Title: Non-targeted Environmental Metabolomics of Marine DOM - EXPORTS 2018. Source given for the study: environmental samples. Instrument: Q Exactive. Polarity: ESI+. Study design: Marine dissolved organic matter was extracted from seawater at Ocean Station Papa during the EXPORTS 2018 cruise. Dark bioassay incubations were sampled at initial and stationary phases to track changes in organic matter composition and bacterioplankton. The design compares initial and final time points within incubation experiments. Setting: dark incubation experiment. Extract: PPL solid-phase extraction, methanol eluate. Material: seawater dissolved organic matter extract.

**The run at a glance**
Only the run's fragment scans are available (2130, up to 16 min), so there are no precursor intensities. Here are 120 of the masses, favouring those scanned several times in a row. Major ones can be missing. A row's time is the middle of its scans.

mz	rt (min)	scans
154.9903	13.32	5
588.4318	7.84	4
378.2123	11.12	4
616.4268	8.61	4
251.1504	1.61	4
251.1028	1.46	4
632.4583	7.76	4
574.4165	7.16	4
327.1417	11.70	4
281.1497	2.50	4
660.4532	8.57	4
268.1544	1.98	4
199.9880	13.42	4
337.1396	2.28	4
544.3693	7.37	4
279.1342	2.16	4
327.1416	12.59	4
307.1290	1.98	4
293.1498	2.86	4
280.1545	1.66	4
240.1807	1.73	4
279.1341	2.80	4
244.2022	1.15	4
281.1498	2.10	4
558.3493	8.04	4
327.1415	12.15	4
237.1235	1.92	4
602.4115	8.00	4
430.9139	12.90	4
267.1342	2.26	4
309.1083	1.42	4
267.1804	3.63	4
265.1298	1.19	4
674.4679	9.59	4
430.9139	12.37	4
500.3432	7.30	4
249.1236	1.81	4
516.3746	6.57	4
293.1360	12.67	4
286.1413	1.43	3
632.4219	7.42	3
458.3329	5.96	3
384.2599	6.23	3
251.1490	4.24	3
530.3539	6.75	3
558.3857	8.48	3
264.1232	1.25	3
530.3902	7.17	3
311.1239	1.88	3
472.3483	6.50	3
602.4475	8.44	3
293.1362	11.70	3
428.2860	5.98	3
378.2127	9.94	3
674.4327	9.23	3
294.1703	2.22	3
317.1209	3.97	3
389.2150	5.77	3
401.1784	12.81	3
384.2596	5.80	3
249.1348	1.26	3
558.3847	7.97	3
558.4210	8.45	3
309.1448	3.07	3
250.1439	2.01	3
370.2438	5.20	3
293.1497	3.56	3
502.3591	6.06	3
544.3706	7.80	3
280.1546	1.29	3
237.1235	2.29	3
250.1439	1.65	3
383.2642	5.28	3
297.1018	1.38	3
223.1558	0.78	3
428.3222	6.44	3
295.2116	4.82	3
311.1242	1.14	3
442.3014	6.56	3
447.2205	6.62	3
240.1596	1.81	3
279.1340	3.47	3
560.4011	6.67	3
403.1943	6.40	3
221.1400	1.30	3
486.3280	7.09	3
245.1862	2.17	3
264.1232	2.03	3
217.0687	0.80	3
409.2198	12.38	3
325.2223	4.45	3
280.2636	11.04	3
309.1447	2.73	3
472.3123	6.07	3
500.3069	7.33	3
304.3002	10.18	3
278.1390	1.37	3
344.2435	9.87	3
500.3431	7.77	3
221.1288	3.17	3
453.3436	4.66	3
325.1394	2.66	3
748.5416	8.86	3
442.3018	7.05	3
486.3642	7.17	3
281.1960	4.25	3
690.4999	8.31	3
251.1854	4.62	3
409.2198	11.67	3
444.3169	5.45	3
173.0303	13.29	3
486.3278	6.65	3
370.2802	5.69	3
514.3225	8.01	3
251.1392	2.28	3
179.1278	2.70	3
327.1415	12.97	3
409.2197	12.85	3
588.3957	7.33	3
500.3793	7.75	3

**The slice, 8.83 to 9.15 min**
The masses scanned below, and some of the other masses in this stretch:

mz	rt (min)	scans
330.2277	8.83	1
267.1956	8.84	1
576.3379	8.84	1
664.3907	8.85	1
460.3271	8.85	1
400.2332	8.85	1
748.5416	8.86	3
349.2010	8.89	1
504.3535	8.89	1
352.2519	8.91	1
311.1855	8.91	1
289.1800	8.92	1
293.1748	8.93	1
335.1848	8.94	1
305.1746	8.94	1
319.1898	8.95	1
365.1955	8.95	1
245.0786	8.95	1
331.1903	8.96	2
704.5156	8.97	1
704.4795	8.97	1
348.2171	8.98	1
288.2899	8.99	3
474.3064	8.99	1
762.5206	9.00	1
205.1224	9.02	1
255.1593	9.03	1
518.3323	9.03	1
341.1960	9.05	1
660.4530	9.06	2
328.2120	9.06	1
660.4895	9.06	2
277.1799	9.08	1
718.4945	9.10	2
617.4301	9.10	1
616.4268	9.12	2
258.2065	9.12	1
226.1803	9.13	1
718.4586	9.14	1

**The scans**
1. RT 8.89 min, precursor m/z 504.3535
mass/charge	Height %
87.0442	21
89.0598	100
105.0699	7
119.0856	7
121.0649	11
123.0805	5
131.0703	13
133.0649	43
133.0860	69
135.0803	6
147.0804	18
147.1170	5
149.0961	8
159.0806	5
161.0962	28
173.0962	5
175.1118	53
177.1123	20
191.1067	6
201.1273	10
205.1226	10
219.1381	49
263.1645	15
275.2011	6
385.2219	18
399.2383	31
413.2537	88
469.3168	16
Likely formula C26H46O8 ([M+NH4]+, ion C26H50NO8+). Confidence 0.98.
Annotated peaks: m/z 87.0442 C4H7O2+ | m/z 89.0598 C4H9O2+ | m/z 105.0699 C8H9+ | m/z 119.0856 C9H11+ | m/z 121.0649 C8H9O+ | m/z 123.0805 C8H11O+ | m/z 131.0703 C6H11O3+ | m/z 133.0649 C9H9O+ | m/z 133.0860 C6H13O3+ | m/z 135.0803 C9H11O+ | m/z 147.0804 C10H11O+ | m/z 147.1170 C11H15+ | m/z 149.0961 C10H13O+ | m/z 159.0806 C11H11O+ | m/z 161.0962 C11H13O+ | m/z 173.0962 C12H13O+ | m/z 175.1118 C12H15O+ | m/z 177.1123 C8H17O4+ | m/z 191.1067 C12H15O2+ | m/z 201.1273 C14H17O+ | m/z 205.1226 C13H17O2+ | m/z 219.1381 C14H19O2+ | m/z 263.1645 C16H23O3+ | m/z 275.2011 C18H27O2+ | m/z 469.3168 C26H45O7+

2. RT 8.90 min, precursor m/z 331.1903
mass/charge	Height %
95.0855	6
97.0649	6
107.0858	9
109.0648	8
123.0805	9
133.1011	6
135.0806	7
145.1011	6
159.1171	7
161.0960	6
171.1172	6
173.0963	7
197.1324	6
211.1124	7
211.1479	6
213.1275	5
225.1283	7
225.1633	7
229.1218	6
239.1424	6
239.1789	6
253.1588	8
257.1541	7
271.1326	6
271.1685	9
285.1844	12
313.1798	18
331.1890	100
The ion is C20H27O4+. Confidence 0.98.
Annotated peaks: m/z 95.0855 C7H11+ | m/z 97.0649 C6H9O+ | m/z 107.0858 C8H11+ | m/z 109.0648 C7H9O+ | m/z 123.0805 C8H11O+ | m/z 133.1011 C10H13+ | m/z 135.0806 C9H11O+ | m/z 145.1011 C11H13+ | m/z 159.1171 C12H15+ | m/z 161.0960 C11H13O+ | m/z 171.1172 C13H15+ | m/z 173.0963 C12H13O+ | m/z 197.1324 C15H17+ | m/z 211.1124 C15H15O+ | m/z 211.1479 C16H19+ | m/z 213.1275 C15H17O+ | m/z 225.1283 C16H17O+ | m/z 225.1633 C17H21+ | m/z 229.1218 C15H17O2+ | m/z 239.1424 C17H19O+ | m/z 239.1789 C18H23+ | m/z 253.1588 C18H21O+ | m/z 257.1541 C17H21O2+ | m/z 271.1326 C17H19O3+ | m/z 271.1685 C18H23O2+ | m/z 285.1844 C19H25O2+ | m/z 313.1798 C20H25O3+ | m/z 331.1890 C20H27O4+ precursor

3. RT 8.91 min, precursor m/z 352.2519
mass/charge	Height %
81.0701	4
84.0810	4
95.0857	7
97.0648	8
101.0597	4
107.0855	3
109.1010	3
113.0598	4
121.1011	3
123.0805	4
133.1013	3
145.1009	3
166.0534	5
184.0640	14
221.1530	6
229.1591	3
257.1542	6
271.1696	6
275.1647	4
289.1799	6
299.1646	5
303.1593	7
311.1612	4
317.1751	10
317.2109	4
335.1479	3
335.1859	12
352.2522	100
Tentative composition C17H38NO4S+. This spectrum alone may not be enough to confirm it. Confidence 0.59.
Annotated peaks: m/z 81.0701 C6H9+ | m/z 84.0810 C5H10N+ | m/z 95.0857 C7H11+ | m/z 97.0648 C6H9O+ | m/z 101.0597 C5H9O2+ | m/z 107.0855 C8H11+ | m/z 109.1010 C8H13+ | m/z 113.0598 C6H9O2+ | m/z 121.1011 C9H13+ | m/z 123.0805 C8H11O+ | m/z 133.1013 C10H13+ | m/z 145.1009 C11H13+ | m/z 166.0534 C5H12NO3S+ | m/z 184.0640 C5H14NO4S+ | m/z 352.2522 C17H38NO4S+ precursor

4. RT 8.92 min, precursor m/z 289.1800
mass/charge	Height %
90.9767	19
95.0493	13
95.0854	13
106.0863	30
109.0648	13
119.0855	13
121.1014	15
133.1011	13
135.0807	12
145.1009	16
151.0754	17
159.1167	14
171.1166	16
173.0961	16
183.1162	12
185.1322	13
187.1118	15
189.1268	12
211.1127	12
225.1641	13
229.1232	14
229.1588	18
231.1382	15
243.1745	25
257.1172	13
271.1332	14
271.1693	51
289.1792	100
The ion is C18H25O3+. Confidence 0.98.
Annotated peaks: m/z 95.0493 C6H7O+ | m/z 95.0854 C7H11+ | m/z 109.0648 C7H9O+ | m/z 119.0855 C9H11+ | m/z 121.1014 C9H13+ | m/z 133.1011 C10H13+ | m/z 135.0807 C9H11O+ | m/z 145.1009 C11H13+ | m/z 151.0754 C9H11O2+ | m/z 159.1167 C12H15+ | m/z 171.1166 C13H15+ | m/z 173.0961 C12H13O+ | m/z 183.1162 C14H15+ | m/z 185.1322 C14H17+ | m/z 187.1118 C13H15O+ | m/z 189.1268 C13H17O+ | m/z 211.1127 C15H15O+ | m/z 225.1641 C17H21+ | m/z 229.1232 C15H17O2+ | m/z 229.1588 C16H21O+ | m/z 231.1382 C15H19O2+ | m/z 243.1745 C17H23O+ | m/z 271.1693 C18H23O2+ | m/z 289.1792 C18H25O3+ precursor

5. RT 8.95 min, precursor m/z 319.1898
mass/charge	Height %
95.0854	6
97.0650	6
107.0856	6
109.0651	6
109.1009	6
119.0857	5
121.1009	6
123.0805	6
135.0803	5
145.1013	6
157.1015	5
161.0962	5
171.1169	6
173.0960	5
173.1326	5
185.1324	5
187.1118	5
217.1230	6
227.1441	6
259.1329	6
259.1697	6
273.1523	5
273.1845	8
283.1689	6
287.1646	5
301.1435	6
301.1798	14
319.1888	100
The ion is C19H27O4+. Confidence 1.00.
Annotated peaks: m/z 95.0854 C7H11+ | m/z 97.0650 C6H9O+ | m/z 107.0856 C8H11+ | m/z 109.0651 C7H9O+ | m/z 109.1009 C8H13+ | m/z 119.0857 C9H11+ | m/z 121.1009 C9H13+ | m/z 123.0805 C8H11O+ | m/z 135.0803 C9H11O+ | m/z 145.1013 C11H13+ | m/z 157.1015 C12H13+ | m/z 161.0962 C11H13O+ | m/z 171.1169 C13H15+ | m/z 173.0960 C12H13O+ | m/z 173.1326 C13H17+ | m/z 185.1324 C14H17+ | m/z 187.1118 C13H15O+ | m/z 217.1230 C14H17O2+ | m/z 227.1441 C16H19O+ | m/z 259.1329 C16H19O3+ | m/z 259.1697 C17H23O2+ | m/z 273.1845 C18H25O2+ | m/z 283.1689 C19H23O2+ | m/z 287.1646 C18H23O3+ | m/z 301.1798 C19H25O3+ | m/z 319.1888 C19H27O4+ precursor

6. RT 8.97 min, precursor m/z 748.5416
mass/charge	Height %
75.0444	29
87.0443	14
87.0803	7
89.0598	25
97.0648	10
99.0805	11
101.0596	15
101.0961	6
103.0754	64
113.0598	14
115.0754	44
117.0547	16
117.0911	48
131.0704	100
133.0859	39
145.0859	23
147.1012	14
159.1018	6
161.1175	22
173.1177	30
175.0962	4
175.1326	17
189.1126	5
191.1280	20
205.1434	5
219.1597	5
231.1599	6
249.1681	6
Likely formula C36H74O14 ([M+NH4]+, ion C36H78NO14+). Confidence 0.75.
Annotated peaks: m/z 75.0444 C3H7O2+ | m/z 87.0443 C4H7O2+ | m/z 87.0803 C5H11O+ | m/z 89.0598 C4H9O2+ | m/z 97.0648 C6H9O+ | m/z 99.0805 C6H11O+ | m/z 101.0596 C5H9O2+ | m/z 101.0961 C6H13O+ | m/z 103.0754 C5H11O2+ | m/z 113.0598 C6H9O2+ | m/z 115.0754 C6H11O2+ | m/z 117.0547 C5H9O3+ | m/z 117.0911 C6H13O2+ | m/z 131.0704 C6H11O3+ | m/z 133.0859 C6H13O3+ | m/z 145.0859 C7H13O3+ | m/z 147.1012 C7H15O3+ | m/z 159.1018 C8H15O3+ | m/z 161.1175 C8H17O3+ | m/z 173.1177 C9H17O3+ | m/z 175.0962 C8H15O4+ | m/z 175.1326 C9H19O3+ | m/z 189.1126 C9H17O4+ | m/z 191.1280 C9H19O4+ | m/z 205.1434 C10H21O4+ | m/z 219.1597 C11H23O4+ | m/z 231.1599 C12H23O4+

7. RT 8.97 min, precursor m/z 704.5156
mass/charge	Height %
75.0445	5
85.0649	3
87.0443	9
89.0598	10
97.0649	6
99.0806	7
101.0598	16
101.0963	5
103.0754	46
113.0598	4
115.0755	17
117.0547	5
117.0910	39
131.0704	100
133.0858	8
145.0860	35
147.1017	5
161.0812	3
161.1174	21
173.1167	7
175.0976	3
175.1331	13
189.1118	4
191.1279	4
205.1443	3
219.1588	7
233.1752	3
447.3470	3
Tentative composition C34H74NO13+. Confidence 0.80. Class: Organooxygen compounds.
Annotated peaks: m/z 75.0445 C3H7O2+ | m/z 87.0443 C4H7O2+ | m/z 89.0598 C4H9O2+ | m/z 97.0649 C6H9O+ | m/z 99.0806 C6H11O+ | m/z 101.0598 C5H9O2+ | m/z 101.0963 C6H13O+ | m/z 103.0754 C5H11O2+ | m/z 115.0755 C6H11O2+ | m/z 117.0547 C5H9O3+ | m/z 117.0910 C6H13O2+ | m/z 131.0704 C6H11O3+ | m/z 133.0858 C6H13O3+ | m/z 145.0860 C7H13O3+ | m/z 147.1017 C7H15O3+ | m/z 161.1174 C8H17O3+ | m/z 173.1167 C9H17O3+ | m/z 175.1331 C9H19O3+ | m/z 219.1588 C11H23O4+

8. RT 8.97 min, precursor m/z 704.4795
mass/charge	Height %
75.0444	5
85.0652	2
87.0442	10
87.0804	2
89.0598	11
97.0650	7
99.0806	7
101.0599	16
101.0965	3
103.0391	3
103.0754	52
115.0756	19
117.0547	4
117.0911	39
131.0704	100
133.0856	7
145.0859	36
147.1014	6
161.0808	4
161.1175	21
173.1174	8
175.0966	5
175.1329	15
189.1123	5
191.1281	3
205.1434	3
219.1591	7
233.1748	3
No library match. Candidate ion formulas, none certain: C33H70NO14+, score 0.36. By mass alone: 173.1174 C9H17O3+, 161.1175 C8H17O3+, 147.1014 C7H15O3+, 145.0859 C7H13O3+, 133.0856 C6H13O3+, 131.0704 C6H11O3+, 117.0911 C6H13O2+, 115.0756 C6H11O2+, 103.0754 C5H11O2+, 101.0599 C5H9O2+, 99.0806 C6H11O+, 97.0650 C6H9O+, 89.0598 C4H9O2+, 87.0442 C4H7O2+, 75.0444 C3H7O2+.

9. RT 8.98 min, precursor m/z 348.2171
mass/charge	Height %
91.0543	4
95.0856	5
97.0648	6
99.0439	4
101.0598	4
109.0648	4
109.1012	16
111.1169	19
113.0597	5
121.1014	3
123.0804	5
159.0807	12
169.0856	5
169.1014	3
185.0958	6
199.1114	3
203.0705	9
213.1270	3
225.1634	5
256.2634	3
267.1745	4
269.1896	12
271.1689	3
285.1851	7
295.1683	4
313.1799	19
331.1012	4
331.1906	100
Likely formula C20H26O4 ([M+NH4]+, ion C20H30NO4+). Confidence 0.96.
Annotated peaks: m/z 91.0543 C7H7+ | m/z 95.0856 C7H11+ | m/z 97.0648 C6H9O+ | m/z 109.1012 C8H13+ | m/z 111.1169 C8H15+ | m/z 113.0597 C6H9O2+ | m/z 123.0804 C8H11O+ | m/z 159.0807 C11H11O+ | m/z 169.0856 C9H13O3+ | m/z 185.0958 C13H13O+ | m/z 203.0705 C12H11O3+ | m/z 225.1634 C17H21+ | m/z 269.1896 C19H25O+ | m/z 285.1851 C19H25O2+ | m/z 313.1799 C20H25O3+ | m/z 331.1906 C20H27O4+

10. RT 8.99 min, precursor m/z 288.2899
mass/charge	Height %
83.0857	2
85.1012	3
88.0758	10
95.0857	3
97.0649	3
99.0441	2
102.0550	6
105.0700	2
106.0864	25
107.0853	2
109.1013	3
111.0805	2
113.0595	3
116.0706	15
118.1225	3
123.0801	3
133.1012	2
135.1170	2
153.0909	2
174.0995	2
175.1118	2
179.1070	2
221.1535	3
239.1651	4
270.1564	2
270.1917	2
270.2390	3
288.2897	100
Tentative composition C17H38NO2+. Confidence 0.85.
Annotated peaks: m/z 83.0857 C6H11+ | m/z 85.1012 C6H13+ | m/z 88.0758 C4H10NO+ | m/z 95.0857 C7H11+ | m/z 97.0649 C6H9O+ | m/z 106.0864 C4H12NO2+ | m/z 107.0853 C8H11+ | m/z 109.1013 C8H13+ | m/z 111.0805 C7H11O+ | m/z 118.1225 C6H16NO+ | m/z 135.1170 C10H15+ | m/z 288.2897 C17H38NO2+ precursor

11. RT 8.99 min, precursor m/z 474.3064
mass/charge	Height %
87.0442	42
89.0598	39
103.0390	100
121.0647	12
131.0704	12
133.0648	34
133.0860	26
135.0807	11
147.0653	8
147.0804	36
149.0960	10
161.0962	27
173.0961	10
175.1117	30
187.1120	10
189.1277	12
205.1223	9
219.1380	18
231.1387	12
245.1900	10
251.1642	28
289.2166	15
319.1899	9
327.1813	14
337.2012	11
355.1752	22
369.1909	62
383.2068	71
Likely formula C24H40O8 ([M+NH4]+, ion C24H44NO8+). Confidence 0.90.
Annotated peaks: m/z 87.0442 C4H7O2+ | m/z 89.0598 C4H9O2+ | m/z 103.0390 C4H7O3+ | m/z 121.0647 C8H9O+ | m/z 131.0704 C6H11O3+ | m/z 133.0648 C9H9O+ | m/z 133.0860 C6H13O3+ | m/z 135.0807 C9H11O+ | m/z 147.0653 C6H11O4+ | m/z 147.0804 C10H11O+ | m/z 149.0960 C10H13O+ | m/z 161.0962 C11H13O+ | m/z 173.0961 C12H13O+ | m/z 175.1117 C12H15O+ | m/z 187.1120 C13H15O+ | m/z 189.1277 C13H17O+ | m/z 205.1223 C13H17O2+ | m/z 219.1380 C14H19O2+ | m/z 231.1387 C15H19O2+ | m/z 245.1900 C17H25O+ | m/z 251.1642 C15H23O3+ | m/z 327.1813 C17H27O6+

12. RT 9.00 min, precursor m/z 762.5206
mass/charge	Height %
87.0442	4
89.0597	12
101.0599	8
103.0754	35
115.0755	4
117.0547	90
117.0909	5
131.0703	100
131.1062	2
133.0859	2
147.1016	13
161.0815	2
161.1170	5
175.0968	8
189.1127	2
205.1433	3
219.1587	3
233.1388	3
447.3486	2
Likely formula C36H72O15 ([M+NH4]+, ion C36H76NO15+). Confidence 0.81.
Annotated peaks: m/z 89.0597 C4H9O2+ | m/z 101.0599 C5H9O2+ | m/z 103.0754 C5H11O2+ | m/z 117.0547 C5H9O3+ | m/z 117.0909 C6H13O2+ | m/z 131.0703 C6H11O3+ | m/z 147.1016 C7H15O3+ | m/z 161.1170 C8H17O3+ | m/z 175.0968 C8H15O4+

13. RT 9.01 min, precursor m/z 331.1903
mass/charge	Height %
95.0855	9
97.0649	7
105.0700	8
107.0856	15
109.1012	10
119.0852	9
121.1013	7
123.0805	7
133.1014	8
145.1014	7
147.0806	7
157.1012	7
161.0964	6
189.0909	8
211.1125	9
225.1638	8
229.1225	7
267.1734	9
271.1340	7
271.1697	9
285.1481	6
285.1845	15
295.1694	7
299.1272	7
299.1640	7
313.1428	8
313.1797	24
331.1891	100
Comes out with scan 9, and the two masses fit one molecule, C20H26O4, as [M+NH4]+ there and [M+H]+ here. That would make the ion C20H27O4+.
Annotated peaks: m/z 95.0855 C7H11+ | m/z 97.0649 C6H9O+ | m/z 105.0700 C8H9+ | m/z 107.0856 C8H11+ | m/z 109.1012 C8H13+ | m/z 119.0852 C9H11+ | m/z 121.1013 C9H13+ | m/z 123.0805 C8H11O+ | m/z 133.1014 C10H13+ | m/z 145.1014 C11H13+ | m/z 147.0806 C10H11O+ | m/z 157.1012 C12H13+ | m/z 161.0964 C11H13O+ | m/z 189.0909 C12H13O2+ | m/z 211.1125 C15H15O+ | m/z 225.1638 C17H21+ | m/z 229.1225 C15H17O2+ | m/z 271.1697 C18H23O2+ | m/z 285.1481 C18H21O3+ | m/z 285.1845 C19H25O2+ | m/z 295.1694 C20H23O2+ | m/z 299.1640 C19H23O3+ | m/z 313.1797 C20H25O3+ | m/z 331.1891 C20H27O4+ precursor

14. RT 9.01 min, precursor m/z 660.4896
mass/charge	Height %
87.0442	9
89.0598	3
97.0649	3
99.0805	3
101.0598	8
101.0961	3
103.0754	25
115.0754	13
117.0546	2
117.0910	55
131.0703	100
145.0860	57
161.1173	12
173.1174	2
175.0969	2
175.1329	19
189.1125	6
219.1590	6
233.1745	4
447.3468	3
Likely formula C32H66O12 ([M+NH4]+, ion C32H70NO12+). Confidence 0.90.
Annotated peaks: m/z 87.0442 C4H7O2+ | m/z 101.0598 C5H9O2+ | m/z 103.0754 C5H11O2+ | m/z 115.0754 C6H11O2+ | m/z 117.0910 C6H13O2+ | m/z 131.0703 C6H11O3+ | m/z 145.0860 C7H13O3+ | m/z 161.1173 C8H17O3+ | m/z 175.1329 C9H19O3+ | m/z 189.1125 C9H17O4+ | m/z 219.1590 C11H23O4+ | m/z 233.1745 C12H25O4+

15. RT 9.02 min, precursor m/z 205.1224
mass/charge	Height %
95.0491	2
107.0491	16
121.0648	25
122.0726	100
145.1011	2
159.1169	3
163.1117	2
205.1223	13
The ion is C13H17O2+. Confidence 1.00.
Annotated peaks: m/z 107.0491 C7H7O+ | m/z 121.0648 C8H9O+ | m/z 122.0726 C8H10O+• | m/z 205.1223 C13H17O2+ precursor

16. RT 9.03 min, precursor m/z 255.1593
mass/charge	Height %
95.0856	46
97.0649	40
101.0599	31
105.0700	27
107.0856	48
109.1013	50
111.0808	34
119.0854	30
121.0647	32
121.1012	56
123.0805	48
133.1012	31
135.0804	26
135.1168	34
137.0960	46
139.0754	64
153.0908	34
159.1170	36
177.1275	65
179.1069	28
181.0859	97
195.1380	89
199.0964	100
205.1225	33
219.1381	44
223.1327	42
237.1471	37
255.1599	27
The ion is C14H23O4+. Confidence 0.99.
Annotated peaks: m/z 95.0856 C7H11+ | m/z 97.0649 C6H9O+ | m/z 101.0599 C5H9O2+ | m/z 105.0700 C8H9+ | m/z 107.0856 C8H11+ | m/z 109.1013 C8H13+ | m/z 111.0808 C7H11O+ | m/z 119.0854 C9H11+ | m/z 121.0647 C8H9O+ | m/z 121.1012 C9H13+ | m/z 123.0805 C8H11O+ | m/z 133.1012 C10H13+ | m/z 135.0804 C9H11O+ | m/z 135.1168 C10H15+ | m/z 137.0960 C9H13O+ | m/z 139.0754 C8H11O2+ | m/z 153.0908 C9H13O2+ | m/z 159.1170 C12H15+ | m/z 177.1275 C12H17O+ | m/z 179.1069 C11H15O2+ | m/z 181.0859 C10H13O3+ | m/z 195.1380 C12H19O2+ | m/z 199.0964 C10H15O4+ | m/z 205.1225 C13H17O2+ | m/z 219.1381 C14H19O2+ | m/z 223.1327 C13H19O3+ | m/z 255.1599 C14H23O4+ precursor

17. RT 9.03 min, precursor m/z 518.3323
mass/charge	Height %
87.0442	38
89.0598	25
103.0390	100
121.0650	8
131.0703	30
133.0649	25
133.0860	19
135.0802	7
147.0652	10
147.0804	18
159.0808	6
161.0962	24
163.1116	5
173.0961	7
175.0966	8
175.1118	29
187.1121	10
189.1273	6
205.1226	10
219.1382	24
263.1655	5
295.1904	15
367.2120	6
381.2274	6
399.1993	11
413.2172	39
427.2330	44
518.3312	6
Likely formula C26H44O9 ([M+NH4]+, ion C26H48NO9+). Confidence 0.97.
Annotated peaks: m/z 87.0442 C4H7O2+ | m/z 89.0598 C4H9O2+ | m/z 103.0390 C4H7O3+ | m/z 121.0650 C8H9O+ | m/z 131.0703 C6H11O3+ | m/z 133.0649 C9H9O+ | m/z 133.0860 C6H13O3+ | m/z 135.0802 C9H11O+ | m/z 147.0652 C6H11O4+ | m/z 147.0804 C10H11O+ | m/z 159.0808 C11H11O+ | m/z 161.0962 C11H13O+ | m/z 163.1116 C11H15O+ | m/z 173.0961 C12H13O+ | m/z 175.0966 C8H15O4+ | m/z 175.1118 C12H15O+ | m/z 187.1121 C13H15O+ | m/z 189.1273 C13H17O+ | m/z 205.1226 C13H17O2+ | m/z 219.1382 C14H19O2+ | m/z 295.1904 C17H27O4+ | m/z 518.3312 C26H48NO9+ precursor

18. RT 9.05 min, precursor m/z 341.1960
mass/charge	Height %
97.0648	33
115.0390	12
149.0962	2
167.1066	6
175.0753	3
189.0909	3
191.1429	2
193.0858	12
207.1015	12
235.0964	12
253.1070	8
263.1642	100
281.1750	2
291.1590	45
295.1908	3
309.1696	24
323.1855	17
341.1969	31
The ion is C18H29O6+. Confidence 0.99.
Annotated peaks: m/z 97.0648 C6H9O+ | m/z 115.0390 C5H7O3+ | m/z 167.1066 C10H15O2+ | m/z 193.0858 C11H13O3+ | m/z 207.1015 C12H15O3+ | m/z 253.1070 C13H17O5+ | m/z 263.1642 C16H23O3+ | m/z 291.1590 C17H23O4+ | m/z 309.1696 C17H25O5+ | m/z 323.1855 C18H27O5+ | m/z 341.1969 C18H29O6+ precursor

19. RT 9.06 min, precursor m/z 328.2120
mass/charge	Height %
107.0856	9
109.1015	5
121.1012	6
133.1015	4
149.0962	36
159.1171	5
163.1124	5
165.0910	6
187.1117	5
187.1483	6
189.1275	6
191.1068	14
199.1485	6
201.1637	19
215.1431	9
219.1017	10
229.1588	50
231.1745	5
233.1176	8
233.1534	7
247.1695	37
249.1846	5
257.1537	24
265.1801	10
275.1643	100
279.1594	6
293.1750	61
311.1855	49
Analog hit: Isolactarorufin | CC1(C)CC2C(C1)C(C)(O)C13CC1(COC3=O)C2O | [M+NH4]+ | delta +44.0262 | +C2H4O. Formula C17H26O5, [M+NH4]+. The scaffold is a hypothesis.
Annotated peaks: m/z 107.0856 C8H11+ | m/z 121.1012 C9H13+ | m/z 133.1015 C10H13+ | m/z 149.0962 C10H13O+ | m/z 159.1171 C12H15+ | m/z 163.1124 C11H15O+ | m/z 165.0910 C10H13O2+ | m/z 215.1431 C15H19O+ | m/z 229.1588 C16H21O+ | m/z 233.1534 C15H21O2+ | m/z 247.1695 C16H23O2+ | m/z 257.1537 C17H21O2+ | m/z 265.1801 C16H25O3+ | m/z 275.1643 C17H23O3+ | m/z 293.1750 C17H25O4+ | m/z 311.1855 C17H27O5+

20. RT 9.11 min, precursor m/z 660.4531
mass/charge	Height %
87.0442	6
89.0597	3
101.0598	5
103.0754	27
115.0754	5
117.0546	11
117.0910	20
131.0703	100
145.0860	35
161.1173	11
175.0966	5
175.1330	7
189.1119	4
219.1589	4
Likely formula C31H62O13 ([M+NH4]+, ion C31H66NO13+). Confidence 0.96.
Annotated peaks: m/z 87.0442 C4H7O2+ | m/z 101.0598 C5H9O2+ | m/z 103.0754 C5H11O2+ | m/z 115.0754 C6H11O2+ | m/z 117.0546 C5H9O3+ | m/z 117.0910 C6H13O2+ | m/z 131.0703 C6H11O3+ | m/z 145.0860 C7H13O3+ | m/z 161.1173 C8H17O3+ | m/z 175.0966 C8H15O4+ | m/z 175.1330 C9H19O3+ | m/z 219.1589 C11H23O4+

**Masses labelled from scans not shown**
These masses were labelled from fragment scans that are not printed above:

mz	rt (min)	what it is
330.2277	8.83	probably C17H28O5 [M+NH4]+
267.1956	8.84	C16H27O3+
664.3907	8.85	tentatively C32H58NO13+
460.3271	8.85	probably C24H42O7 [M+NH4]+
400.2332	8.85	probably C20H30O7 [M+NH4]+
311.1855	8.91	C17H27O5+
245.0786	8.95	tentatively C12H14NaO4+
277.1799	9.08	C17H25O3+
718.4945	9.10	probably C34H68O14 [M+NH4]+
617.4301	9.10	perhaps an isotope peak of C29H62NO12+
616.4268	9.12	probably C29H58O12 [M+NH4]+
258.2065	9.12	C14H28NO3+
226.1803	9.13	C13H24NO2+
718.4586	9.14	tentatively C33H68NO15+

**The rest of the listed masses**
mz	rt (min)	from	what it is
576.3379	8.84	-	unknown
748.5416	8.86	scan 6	probably C36H74O14 [M+NH4]+
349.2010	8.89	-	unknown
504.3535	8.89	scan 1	probably C26H46O8 [M+NH4]+
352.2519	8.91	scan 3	tentatively C17H38NO4S+
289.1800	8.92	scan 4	C18H25O3+
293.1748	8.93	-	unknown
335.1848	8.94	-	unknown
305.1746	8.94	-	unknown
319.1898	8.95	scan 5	C19H27O4+
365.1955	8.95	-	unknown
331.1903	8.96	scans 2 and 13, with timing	probably [M+H]+ of the molecule that gives 348.2171 (C20H26O4)
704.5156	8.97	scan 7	tentatively C34H74NO13+
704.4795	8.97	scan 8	unknown
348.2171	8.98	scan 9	probably C20H26O4 [M+NH4]+
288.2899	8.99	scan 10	tentatively C17H38NO2+
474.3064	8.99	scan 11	probably C24H40O8 [M+NH4]+
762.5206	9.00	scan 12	probably C36H72O15 [M+NH4]+
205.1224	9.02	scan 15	C13H17O2+
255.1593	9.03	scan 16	C14H23O4+
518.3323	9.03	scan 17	probably C26H44O9 [M+NH4]+
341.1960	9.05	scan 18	C18H29O6+
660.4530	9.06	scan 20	probably C31H62O13 [M+NH4]+
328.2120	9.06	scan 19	probably C17H26O5 [M+NH4]+
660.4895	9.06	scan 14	probably C32H66O12 [M+NH4]+

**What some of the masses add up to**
- At 8.98 min, 2 masses probably come from one molecule, C20H26O4: 348.2171 [M+NH4]+ and 331.1903 [M+H]+.